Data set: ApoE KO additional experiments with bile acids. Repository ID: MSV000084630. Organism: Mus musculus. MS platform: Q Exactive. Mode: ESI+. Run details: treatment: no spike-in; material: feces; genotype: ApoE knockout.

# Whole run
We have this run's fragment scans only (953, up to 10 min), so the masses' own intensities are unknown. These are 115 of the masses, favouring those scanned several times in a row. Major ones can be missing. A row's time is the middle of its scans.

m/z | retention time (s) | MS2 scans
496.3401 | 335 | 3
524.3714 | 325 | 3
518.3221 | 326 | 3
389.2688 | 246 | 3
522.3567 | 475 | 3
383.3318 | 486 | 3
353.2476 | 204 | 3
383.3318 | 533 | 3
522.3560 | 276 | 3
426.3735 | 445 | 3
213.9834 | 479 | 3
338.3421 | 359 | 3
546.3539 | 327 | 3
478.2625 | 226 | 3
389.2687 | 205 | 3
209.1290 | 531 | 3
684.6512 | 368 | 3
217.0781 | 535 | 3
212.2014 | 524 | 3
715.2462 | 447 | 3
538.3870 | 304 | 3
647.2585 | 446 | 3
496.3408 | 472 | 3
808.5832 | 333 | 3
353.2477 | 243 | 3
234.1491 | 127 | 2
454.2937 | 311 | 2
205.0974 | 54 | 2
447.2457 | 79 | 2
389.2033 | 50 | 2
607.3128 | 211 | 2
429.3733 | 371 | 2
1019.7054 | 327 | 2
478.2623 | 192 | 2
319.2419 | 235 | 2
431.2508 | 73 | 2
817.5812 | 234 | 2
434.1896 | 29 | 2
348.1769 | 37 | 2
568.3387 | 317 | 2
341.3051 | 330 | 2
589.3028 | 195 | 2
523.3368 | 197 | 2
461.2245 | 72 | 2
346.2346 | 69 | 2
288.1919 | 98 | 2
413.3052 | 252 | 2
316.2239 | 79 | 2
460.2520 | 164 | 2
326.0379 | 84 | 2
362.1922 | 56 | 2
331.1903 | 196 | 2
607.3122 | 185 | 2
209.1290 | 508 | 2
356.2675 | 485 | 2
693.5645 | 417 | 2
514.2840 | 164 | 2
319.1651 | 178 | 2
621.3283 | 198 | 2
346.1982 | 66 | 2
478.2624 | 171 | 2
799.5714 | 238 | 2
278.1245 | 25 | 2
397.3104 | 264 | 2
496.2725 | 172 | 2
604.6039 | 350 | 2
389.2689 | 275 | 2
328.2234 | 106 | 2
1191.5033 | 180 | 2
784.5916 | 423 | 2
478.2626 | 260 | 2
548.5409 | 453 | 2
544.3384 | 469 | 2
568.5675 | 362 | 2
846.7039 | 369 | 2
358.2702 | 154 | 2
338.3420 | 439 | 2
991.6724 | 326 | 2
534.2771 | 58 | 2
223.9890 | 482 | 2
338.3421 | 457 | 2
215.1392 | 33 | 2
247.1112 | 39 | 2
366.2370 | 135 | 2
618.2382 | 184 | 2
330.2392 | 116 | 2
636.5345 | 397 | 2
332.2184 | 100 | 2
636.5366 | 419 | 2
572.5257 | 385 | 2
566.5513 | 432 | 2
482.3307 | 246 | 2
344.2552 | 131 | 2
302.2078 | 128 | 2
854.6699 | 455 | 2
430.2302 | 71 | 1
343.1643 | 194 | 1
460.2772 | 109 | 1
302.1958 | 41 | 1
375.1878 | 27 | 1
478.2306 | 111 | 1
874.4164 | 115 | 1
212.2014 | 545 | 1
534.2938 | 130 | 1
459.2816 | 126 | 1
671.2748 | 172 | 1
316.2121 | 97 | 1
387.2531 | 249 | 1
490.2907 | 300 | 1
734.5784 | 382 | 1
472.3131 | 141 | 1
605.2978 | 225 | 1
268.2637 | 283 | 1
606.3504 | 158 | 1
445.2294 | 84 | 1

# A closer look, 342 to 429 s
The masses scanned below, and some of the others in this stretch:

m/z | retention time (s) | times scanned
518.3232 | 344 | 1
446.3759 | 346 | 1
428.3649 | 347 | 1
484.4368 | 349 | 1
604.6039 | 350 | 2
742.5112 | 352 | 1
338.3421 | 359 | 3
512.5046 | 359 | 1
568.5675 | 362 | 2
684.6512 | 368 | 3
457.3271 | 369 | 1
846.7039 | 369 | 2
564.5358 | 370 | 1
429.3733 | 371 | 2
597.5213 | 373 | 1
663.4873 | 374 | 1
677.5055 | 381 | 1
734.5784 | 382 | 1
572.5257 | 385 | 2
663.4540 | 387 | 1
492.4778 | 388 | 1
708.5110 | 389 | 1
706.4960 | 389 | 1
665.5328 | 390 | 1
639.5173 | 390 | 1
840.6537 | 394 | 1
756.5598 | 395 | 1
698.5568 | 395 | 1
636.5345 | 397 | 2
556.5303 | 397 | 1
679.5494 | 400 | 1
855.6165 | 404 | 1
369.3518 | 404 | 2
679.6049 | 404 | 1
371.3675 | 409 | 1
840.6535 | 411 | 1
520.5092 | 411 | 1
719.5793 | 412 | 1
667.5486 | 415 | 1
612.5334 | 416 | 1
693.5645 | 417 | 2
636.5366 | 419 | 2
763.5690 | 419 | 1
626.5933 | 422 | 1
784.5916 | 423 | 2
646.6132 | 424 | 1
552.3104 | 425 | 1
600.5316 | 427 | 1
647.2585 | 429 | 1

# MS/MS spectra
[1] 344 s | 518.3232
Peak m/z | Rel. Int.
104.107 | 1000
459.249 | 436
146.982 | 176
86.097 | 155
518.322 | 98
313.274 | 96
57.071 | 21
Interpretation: Lipid LPC 16:0 (C24H50NO7P, [M+Na]+), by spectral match. (lysophosphatidylcholine).
Peaks:
518.322 C24H50NNaO7P+ (precursor)
459.249 C21H41NaO7P+
313.274 C19H37O3+
146.982 C2H5NaO4P+
104.107 C5H14NO+
86.097 C5H12N+

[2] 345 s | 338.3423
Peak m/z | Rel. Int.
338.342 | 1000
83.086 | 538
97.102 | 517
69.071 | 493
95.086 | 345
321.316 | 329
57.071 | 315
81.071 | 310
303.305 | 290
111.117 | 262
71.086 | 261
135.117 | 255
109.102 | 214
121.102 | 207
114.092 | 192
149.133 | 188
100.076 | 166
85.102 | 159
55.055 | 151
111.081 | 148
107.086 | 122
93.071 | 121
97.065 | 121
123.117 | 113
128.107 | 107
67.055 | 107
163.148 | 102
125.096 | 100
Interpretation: C22H44NO+; most likely C22H43NO as [M+H]+. No structure assigned. Confidence 0.95. Likely class: Fatty Acyls.
Peaks:
338.342 C22H44NO+ (precursor)
321.316 C22H41O+
303.305 C22H39+
163.148 C12H19+
149.133 C11H17+
135.117 C10H15+
128.107 C7H14NO+
125.096 C8H13O+
123.117 C9H15+
121.102 C9H13+
114.092 C6H12NO+
111.117 C8H15+
111.081 C7H11O+
109.102 C8H13+
107.086 C8H11+
100.076 C5H10NO+
97.102 C7H13+
97.065 C6H9O+
95.086 C7H11+
93.071 C7H9+
85.102 C6H13+
83.086 C6H11+
81.071 C6H9+
71.086 C5H11+
69.071 C5H9+
67.055 C5H7+
57.071 C4H9+
55.055 C4H7+

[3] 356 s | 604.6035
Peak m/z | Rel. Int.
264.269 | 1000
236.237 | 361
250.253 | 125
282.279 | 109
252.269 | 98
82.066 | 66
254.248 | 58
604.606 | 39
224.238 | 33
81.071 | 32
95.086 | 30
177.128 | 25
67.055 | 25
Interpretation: [M+H-H2O]+ of Cer 40:1;O2, C40H79NO3 (rule-based lipid annotation).
Peaks:
604.606 C40H78NO2+ (precursor)
282.279 C18H36NO+
264.269 C18H34N+
254.248 C16H32NO+
252.269 C17H34N+
250.253 C17H32N+
236.237 C16H30N+
82.066 C5H8N+

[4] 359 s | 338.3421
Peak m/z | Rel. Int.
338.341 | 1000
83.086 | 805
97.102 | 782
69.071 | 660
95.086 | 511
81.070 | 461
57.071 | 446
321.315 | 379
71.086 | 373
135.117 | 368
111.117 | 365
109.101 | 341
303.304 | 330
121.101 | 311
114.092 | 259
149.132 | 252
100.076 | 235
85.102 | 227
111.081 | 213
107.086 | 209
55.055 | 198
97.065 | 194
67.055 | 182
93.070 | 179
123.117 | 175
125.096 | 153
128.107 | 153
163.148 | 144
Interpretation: C22H44NO+; most likely C22H43NO as [M+H]+. No structure assigned. Confidence 0.96. Likely class: Fatty Acyls.
Peaks:
338.341 C22H44NO+ (precursor)
321.315 C22H41O+
303.304 C22H39+
163.148 C12H19+
149.132 C11H17+
135.117 C10H15+
128.107 C7H14NO+
125.096 C8H13O+
123.117 C9H15+
121.101 C9H13+
114.092 C6H12NO+
111.117 C8H15+
111.081 C7H11O+
109.101 C8H13+
107.086 C8H11+
100.076 C5H10NO+
97.102 C7H13+
97.065 C6H9O+
95.086 C7H11+
93.070 C7H9+
85.102 C6H13+
83.086 C6H11+
81.070 C6H9+
71.086 C5H11+
69.071 C5H9+
67.055 C5H7+
57.071 C4H9+
55.055 C4H7+

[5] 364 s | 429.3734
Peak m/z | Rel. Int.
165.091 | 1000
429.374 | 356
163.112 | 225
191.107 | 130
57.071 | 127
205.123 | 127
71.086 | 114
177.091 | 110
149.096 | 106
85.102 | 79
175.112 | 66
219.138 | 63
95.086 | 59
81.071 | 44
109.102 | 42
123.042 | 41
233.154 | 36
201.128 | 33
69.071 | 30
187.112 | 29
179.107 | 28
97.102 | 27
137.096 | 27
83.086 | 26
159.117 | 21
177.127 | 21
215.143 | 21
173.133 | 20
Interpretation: The ion is C29H49O2+. Confidence 0.99. Likely class: Prenol lipids.
Peaks:
429.374 C29H49O2+ (precursor)
219.138 C14H19O2+
205.123 C13H17O2+
191.107 C12H15O2+
177.091 C11H13O2+
175.112 C12H15O+
165.091 C10H13O2+
163.112 C11H15O+
149.096 C10H13O+
109.102 C8H13+
95.086 C7H11+
85.102 C6H13+
81.071 C6H9+
71.086 C5H11+
57.071 C4H9+

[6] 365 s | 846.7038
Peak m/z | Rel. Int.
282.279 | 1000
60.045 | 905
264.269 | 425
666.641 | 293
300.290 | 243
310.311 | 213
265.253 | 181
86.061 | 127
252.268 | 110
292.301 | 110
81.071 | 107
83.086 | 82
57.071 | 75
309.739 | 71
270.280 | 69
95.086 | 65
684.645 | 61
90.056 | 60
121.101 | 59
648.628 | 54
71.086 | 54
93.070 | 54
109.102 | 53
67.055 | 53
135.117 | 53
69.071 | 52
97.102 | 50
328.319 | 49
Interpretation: C48H96NO10+; most likely C48H95NO10 as [M+H]+. No structure assigned. Confidence 0.95.
Peaks:
666.641 C42H84NO4+
648.628 C42H82NO3+
310.311 C20H40NO+
300.290 C18H38NO2+
292.301 C20H38N+
282.279 C18H36NO+
270.280 C17H36NO+
265.253 C18H33O+
264.269 C18H34N+
252.268 C17H34N+
135.117 C10H15+
121.101 C9H13+
109.102 C8H13+
97.102 C7H13+
95.086 C7H11+
93.070 C7H9+
90.056 C3H8NO2+
86.061 C4H8NO+
83.086 C6H11+
81.071 C6H9+
71.086 C5H11+
69.071 C5H9+
67.055 C5H7+
60.045 C2H6NO+
57.071 C4H9+

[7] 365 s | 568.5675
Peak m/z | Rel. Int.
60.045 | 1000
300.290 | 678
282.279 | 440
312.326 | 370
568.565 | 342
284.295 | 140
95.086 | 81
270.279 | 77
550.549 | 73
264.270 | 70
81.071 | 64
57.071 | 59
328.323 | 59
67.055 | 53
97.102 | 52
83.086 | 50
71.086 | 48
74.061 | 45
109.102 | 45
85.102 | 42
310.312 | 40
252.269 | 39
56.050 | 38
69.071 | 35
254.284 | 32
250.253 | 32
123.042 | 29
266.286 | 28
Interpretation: The ion is C36H74NO3+. Confidence 0.95.
Peaks:
568.565 C36H74NO3+ (precursor)
328.323 C20H42NO2+
312.326 C20H42NO+
300.290 C18H38NO2+
284.295 C18H38NO+
282.279 C18H36NO+
270.279 C17H36NO+
264.270 C18H34N+
109.102 C8H13+
97.102 C7H13+
95.086 C7H11+
85.102 C6H13+
83.086 C6H11+
81.071 C6H9+
74.061 C3H8NO+
71.086 C5H11+
67.055 C5H7+
60.045 C2H6NO+
57.071 C4H9+
Chance of each structure for C36H75NO4 [M+H-H2O]+:
CCCCCCCCCCCCCCCCCC(O)NC(CO)C(O)C(O)CCCCCCCCCCCCCC (in silico): 17%
other: 83%

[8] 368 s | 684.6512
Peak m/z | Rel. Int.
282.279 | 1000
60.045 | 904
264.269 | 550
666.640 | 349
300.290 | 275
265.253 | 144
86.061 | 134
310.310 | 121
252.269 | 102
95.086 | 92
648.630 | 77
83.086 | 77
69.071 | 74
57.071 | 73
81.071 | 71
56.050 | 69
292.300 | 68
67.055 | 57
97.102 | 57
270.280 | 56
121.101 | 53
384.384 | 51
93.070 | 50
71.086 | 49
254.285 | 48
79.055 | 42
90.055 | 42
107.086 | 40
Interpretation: C42H86NO5+; most likely C42H85NO5 as [M+H]+. No structure assigned. Confidence 0.99. Likely class: Sphingolipids.
Peaks:
666.640 C42H84NO4+
648.630 C42H82NO3+
384.384 C24H50NO2+
310.310 C20H40NO+
300.290 C18H38NO2+
292.300 C20H38N+
282.279 C18H36NO+
270.280 C17H36NO+
265.253 C18H33O+
264.269 C18H34N+
254.285 C17H36N+
252.269 C17H34N+
121.101 C9H13+
107.086 C8H11+
97.102 C7H13+
95.086 C7H11+
93.070 C7H9+
90.055 C3H8NO2+
86.061 C4H8NO+
83.086 C6H11+
81.071 C6H9+
79.055 C6H7+
71.086 C5H11+
69.071 C5H9+
67.055 C5H7+
60.045 C2H6NO+
57.071 C4H9+
56.050 C3H6N+

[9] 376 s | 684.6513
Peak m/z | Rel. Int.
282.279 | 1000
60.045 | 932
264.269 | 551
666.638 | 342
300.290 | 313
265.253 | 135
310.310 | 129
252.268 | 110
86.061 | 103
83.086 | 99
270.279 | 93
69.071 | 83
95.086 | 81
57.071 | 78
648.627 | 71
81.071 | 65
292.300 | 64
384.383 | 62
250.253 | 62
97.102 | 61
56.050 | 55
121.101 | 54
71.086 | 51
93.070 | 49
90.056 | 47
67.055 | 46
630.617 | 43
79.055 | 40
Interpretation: C42H86NO5+; most likely C42H85NO5 as [M+H]+. No structure assigned. Confidence 0.98. Likely class: Sphingolipids.
Peaks:
666.638 C42H84NO4+
630.617 C42H80NO2+
384.383 C24H50NO2+
300.290 C18H38NO2+
292.300 C20H38N+
282.279 C18H36NO+
270.279 C17H36NO+
265.253 C18H33O+
264.269 C18H34N+
252.268 C17H34N+
250.253 C17H32N+
121.101 C9H13+
97.102 C7H13+
95.086 C7H11+
93.070 C7H9+
90.056 C3H8NO2+
86.061 C4H8NO+
83.086 C6H11+
81.071 C6H9+
71.086 C5H11+
69.071 C5H9+
67.055 C5H7+
60.045 C2H6NO+
57.071 C4H9+
56.050 C3H6N+

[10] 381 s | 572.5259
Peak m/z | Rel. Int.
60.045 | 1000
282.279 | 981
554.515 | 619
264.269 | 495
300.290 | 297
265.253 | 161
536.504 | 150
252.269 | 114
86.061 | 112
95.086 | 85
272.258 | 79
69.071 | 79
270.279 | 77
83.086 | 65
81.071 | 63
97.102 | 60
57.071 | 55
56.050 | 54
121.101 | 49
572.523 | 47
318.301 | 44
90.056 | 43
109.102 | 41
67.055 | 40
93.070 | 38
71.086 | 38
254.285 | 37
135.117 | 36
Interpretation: C34H70NO5+; most likely C34H69NO5 as [M+H]+. No structure assigned. Confidence 0.98. Likely class: Sphingolipids.
Peaks:
572.523 C34H70NO5+ (precursor)
554.515 C34H68NO4+
536.504 C34H66NO3+
318.301 C18H40NO3+
300.290 C18H38NO2+
282.279 C18H36NO+
272.258 C16H34NO2+
270.279 C17H36NO+
265.253 C18H33O+
264.269 C18H34N+
252.269 C17H34N+
121.101 C9H13+
109.102 C8H13+
97.102 C7H13+
95.086 C7H11+
90.056 C3H8NO2+
86.061 C4H8NO+
83.086 C6H11+
81.071 C6H9+
69.071 C5H9+
67.055 C5H7+
60.045 C2H6NO+
57.071 C4H9+
56.050 C3H6N+

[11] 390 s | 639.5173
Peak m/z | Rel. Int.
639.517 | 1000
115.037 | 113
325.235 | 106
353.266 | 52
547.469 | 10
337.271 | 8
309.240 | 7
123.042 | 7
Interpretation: Candidate ion formulas, none certain: C36H72NaO7+ 0.11.

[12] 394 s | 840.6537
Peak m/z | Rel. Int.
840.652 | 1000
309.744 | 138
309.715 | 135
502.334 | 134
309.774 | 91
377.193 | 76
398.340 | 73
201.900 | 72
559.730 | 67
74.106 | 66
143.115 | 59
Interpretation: The ion is C46H91NNaO10+. This ion alone may not settle the call.

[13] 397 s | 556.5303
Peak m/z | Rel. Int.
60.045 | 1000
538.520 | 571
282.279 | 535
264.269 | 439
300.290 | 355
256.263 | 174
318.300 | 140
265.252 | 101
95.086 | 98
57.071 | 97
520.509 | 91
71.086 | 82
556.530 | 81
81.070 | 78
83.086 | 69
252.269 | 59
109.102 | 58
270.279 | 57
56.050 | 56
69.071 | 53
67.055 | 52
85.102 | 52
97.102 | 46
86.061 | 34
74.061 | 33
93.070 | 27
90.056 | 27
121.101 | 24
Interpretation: Probably Cer 34:0;O3, C34H69NO4, as [M+H]+. Confidence 0.71.
Peaks:
556.530 C34H70NO4+ (precursor)
538.520 C34H68NO3+
520.509 C34H66NO2+
318.300 C18H40NO3+
300.290 C18H38NO2+
282.279 C18H36NO+
270.279 C17H36NO+
264.269 C18H34N+
256.263 C16H34NO+
252.269 C17H34N+
109.102 C8H13+
97.102 C7H13+
95.086 C7H11+
85.102 C6H13+
83.086 C6H11+
81.070 C6H9+
71.086 C5H11+
69.071 C5H9+
67.055 C5H7+
60.045 C2H6NO+
57.071 C4H9+
56.050 C3H6N+

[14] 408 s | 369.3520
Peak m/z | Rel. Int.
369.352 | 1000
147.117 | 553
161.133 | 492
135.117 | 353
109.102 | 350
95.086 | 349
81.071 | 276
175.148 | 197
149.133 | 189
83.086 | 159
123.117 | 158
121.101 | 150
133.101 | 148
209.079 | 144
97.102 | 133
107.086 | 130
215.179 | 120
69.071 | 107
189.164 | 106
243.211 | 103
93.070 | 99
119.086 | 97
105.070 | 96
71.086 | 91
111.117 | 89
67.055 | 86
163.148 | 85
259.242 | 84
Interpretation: The ion is C27H45+. Confidence 1.00. Likely class: Steroids and steroid derivatives.
Peaks:
369.352 C27H45+ (precursor)
259.242 C19H31+
243.211 C18H27+
215.179 C16H23+
189.164 C14H21+
175.148 C13H19+
163.148 C12H19+
161.133 C12H17+
149.133 C11H17+
147.117 C11H15+
135.117 C10H15+
133.101 C10H13+
123.117 C9H15+
121.101 C9H13+
119.086 C9H11+
111.117 C8H15+
109.102 C8H13+
107.086 C8H11+
105.070 C8H9+
97.102 C7H13+
95.086 C7H11+
93.070 C7H9+
83.086 C6H11+
81.071 C6H9+
71.086 C5H11+
69.071 C5H9+
67.055 C5H7+

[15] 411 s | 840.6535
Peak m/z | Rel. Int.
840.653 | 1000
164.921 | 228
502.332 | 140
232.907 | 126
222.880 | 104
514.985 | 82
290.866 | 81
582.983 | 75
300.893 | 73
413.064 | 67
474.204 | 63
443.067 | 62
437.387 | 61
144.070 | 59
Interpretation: The ion is C46H91NNaO10+. This ion alone may not settle the call.

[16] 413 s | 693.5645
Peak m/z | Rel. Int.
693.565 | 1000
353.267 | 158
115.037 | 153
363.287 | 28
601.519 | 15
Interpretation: Tentative composition C40H78NaO7+. Confidence 0.51.
Peaks:
693.565 C40H78NaO7+ (precursor)
363.287 C21H40NaO3+
353.267 C19H38NaO4+
115.037 C3H8NaO3+

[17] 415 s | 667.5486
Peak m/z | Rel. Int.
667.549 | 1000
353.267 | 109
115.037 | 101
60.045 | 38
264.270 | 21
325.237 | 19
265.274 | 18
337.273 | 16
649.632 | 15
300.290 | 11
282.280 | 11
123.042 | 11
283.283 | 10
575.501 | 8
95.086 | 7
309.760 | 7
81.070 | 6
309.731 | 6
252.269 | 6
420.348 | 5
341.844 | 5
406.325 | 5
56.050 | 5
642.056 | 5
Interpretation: Small ions: 95.086 C7H11+, 81.070 C6H9+.

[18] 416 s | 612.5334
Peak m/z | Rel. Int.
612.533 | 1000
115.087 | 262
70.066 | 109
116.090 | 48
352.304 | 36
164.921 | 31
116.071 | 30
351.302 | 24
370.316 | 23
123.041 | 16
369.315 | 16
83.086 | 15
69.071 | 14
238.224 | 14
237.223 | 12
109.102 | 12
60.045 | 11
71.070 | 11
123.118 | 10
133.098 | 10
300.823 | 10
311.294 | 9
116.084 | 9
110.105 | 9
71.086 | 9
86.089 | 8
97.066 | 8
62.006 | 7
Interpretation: Small ions: 116.071 C5H10NO2+, 115.087 C5H11N2O+, 83.086 C6H11+, 70.066 C4H8N+. Often a marker: 70.066 (proline immonium); isomers are possible.

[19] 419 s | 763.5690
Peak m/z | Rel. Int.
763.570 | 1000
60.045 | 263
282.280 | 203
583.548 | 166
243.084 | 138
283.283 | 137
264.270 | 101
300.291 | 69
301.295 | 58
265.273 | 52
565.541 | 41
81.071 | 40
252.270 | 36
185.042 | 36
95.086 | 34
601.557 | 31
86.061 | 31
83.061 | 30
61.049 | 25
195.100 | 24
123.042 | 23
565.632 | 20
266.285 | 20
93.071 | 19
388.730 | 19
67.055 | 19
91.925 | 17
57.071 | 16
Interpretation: Small ions: 95.086 C7H11+, 93.071 C7H9+, 86.061 C4H8NO+, 81.071 C6H9+.

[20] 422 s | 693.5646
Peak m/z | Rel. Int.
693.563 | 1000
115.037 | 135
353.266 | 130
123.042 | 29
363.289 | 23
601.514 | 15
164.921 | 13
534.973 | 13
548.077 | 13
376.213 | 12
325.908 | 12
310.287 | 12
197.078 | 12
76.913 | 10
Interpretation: Tentative composition C40H78NaO7+. Confidence 0.51.
Peaks:
693.563 C40H78NaO7+ (precursor)
353.266 C19H38NaO4+
197.078 C8H14NaO4+
123.042 C5H8NaO2+
115.037 C3H8NaO3+

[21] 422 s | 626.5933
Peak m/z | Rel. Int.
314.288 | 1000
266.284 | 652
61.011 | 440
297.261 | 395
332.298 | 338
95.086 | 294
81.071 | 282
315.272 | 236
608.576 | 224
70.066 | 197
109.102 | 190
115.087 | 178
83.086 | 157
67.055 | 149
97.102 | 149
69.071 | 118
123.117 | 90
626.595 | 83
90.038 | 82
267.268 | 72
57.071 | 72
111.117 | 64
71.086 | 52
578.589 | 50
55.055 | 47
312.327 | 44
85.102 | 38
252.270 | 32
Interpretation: Tentative composition C39H80NO2S+. Confidence 0.59.
Peaks:
626.595 C39H80NO2S+ (precursor)
578.589 C38H76NO2+
332.298 C19H42NOS+
315.272 C19H39OS+
314.288 C19H40NS+
312.327 C20H42NO+
297.261 C19H37S+
267.268 C18H35O+
266.284 C18H36N+
123.117 C9H15+
111.117 C8H15+
109.102 C8H13+
97.102 C7H13+
95.086 C7H11+
90.038 C3H8NS+
83.086 C6H11+
81.071 C6H9+
71.086 C5H11+
70.066 C4H8N+
69.071 C5H9+
67.055 C5H7+
61.011 C2H5S+
57.071 C4H9+
55.055 C4H7+
Chance of each structure for C39H79NO2S [M+H]+:
CCCCCCCCCCCCCCCCCCCC(=O)NC(CSC)C(O)CCCCCCCCCCCCCCC (in silico): 12%
other: 88%

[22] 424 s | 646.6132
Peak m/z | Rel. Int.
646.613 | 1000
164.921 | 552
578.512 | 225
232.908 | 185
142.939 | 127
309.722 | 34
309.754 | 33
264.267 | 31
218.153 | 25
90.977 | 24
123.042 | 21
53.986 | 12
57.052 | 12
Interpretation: Reads as inorganic or metal-containing ion. Confidence 0.80.

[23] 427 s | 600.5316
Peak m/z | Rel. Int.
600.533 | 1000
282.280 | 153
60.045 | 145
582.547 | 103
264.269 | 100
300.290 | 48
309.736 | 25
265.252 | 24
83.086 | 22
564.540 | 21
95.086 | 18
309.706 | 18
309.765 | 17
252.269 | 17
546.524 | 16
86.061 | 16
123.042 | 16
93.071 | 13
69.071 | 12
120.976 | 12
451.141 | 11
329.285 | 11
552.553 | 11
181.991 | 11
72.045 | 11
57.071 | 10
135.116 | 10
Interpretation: Small ions: 95.086 C7H11+, 93.071 C7H9+, 86.061 C4H8NO+, 83.086 C6H11+.

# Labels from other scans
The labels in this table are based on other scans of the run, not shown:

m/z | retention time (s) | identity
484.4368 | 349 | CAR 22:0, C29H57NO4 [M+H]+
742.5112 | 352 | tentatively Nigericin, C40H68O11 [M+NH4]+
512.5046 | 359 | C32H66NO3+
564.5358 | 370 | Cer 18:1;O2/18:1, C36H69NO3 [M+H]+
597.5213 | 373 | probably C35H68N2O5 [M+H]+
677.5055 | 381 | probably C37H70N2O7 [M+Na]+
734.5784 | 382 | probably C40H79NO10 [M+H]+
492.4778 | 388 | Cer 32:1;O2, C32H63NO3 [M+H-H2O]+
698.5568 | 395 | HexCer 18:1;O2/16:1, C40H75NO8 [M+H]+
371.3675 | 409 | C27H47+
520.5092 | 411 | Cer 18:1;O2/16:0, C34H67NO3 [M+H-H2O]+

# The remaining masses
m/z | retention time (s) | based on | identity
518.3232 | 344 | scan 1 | putatively LPC 16:0, C24H50NO7P [M+Na]+
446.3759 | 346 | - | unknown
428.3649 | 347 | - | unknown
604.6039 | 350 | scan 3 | Cer 40:1;O2, C40H79NO3 [M+H-H2O]+
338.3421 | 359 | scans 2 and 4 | probably C22H43NO [M+H]+
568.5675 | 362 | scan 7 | C36H74NO3+
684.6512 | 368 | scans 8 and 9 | probably C42H85NO5 [M+H]+
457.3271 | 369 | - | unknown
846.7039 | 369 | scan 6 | probably C48H95NO10 [M+H]+
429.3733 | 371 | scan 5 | C29H49O2+
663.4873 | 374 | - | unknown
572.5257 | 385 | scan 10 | probably C34H69NO5 [M+H]+
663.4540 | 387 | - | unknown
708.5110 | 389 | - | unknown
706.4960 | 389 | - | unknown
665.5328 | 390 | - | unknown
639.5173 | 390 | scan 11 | unknown
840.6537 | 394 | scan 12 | probably C46H91NNaO10+
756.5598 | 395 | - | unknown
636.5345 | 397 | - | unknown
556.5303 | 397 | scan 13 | likely Cer 34:0;O3, C34H69NO4 [M+H]+
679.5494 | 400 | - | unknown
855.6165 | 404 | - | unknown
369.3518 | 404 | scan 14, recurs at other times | C27H45+ (perhaps background, or a peak's tail)
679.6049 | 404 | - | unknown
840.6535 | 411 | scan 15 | probably C46H91NNaO10+
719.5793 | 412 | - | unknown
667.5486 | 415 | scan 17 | unknown
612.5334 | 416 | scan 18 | unknown
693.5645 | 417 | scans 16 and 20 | tentatively C40H78NaO7+
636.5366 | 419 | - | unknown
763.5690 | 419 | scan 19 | unknown
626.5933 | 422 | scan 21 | tentatively C39H80NO2S+
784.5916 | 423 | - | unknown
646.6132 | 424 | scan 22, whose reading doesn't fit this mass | unknown
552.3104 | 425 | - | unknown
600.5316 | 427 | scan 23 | unknown
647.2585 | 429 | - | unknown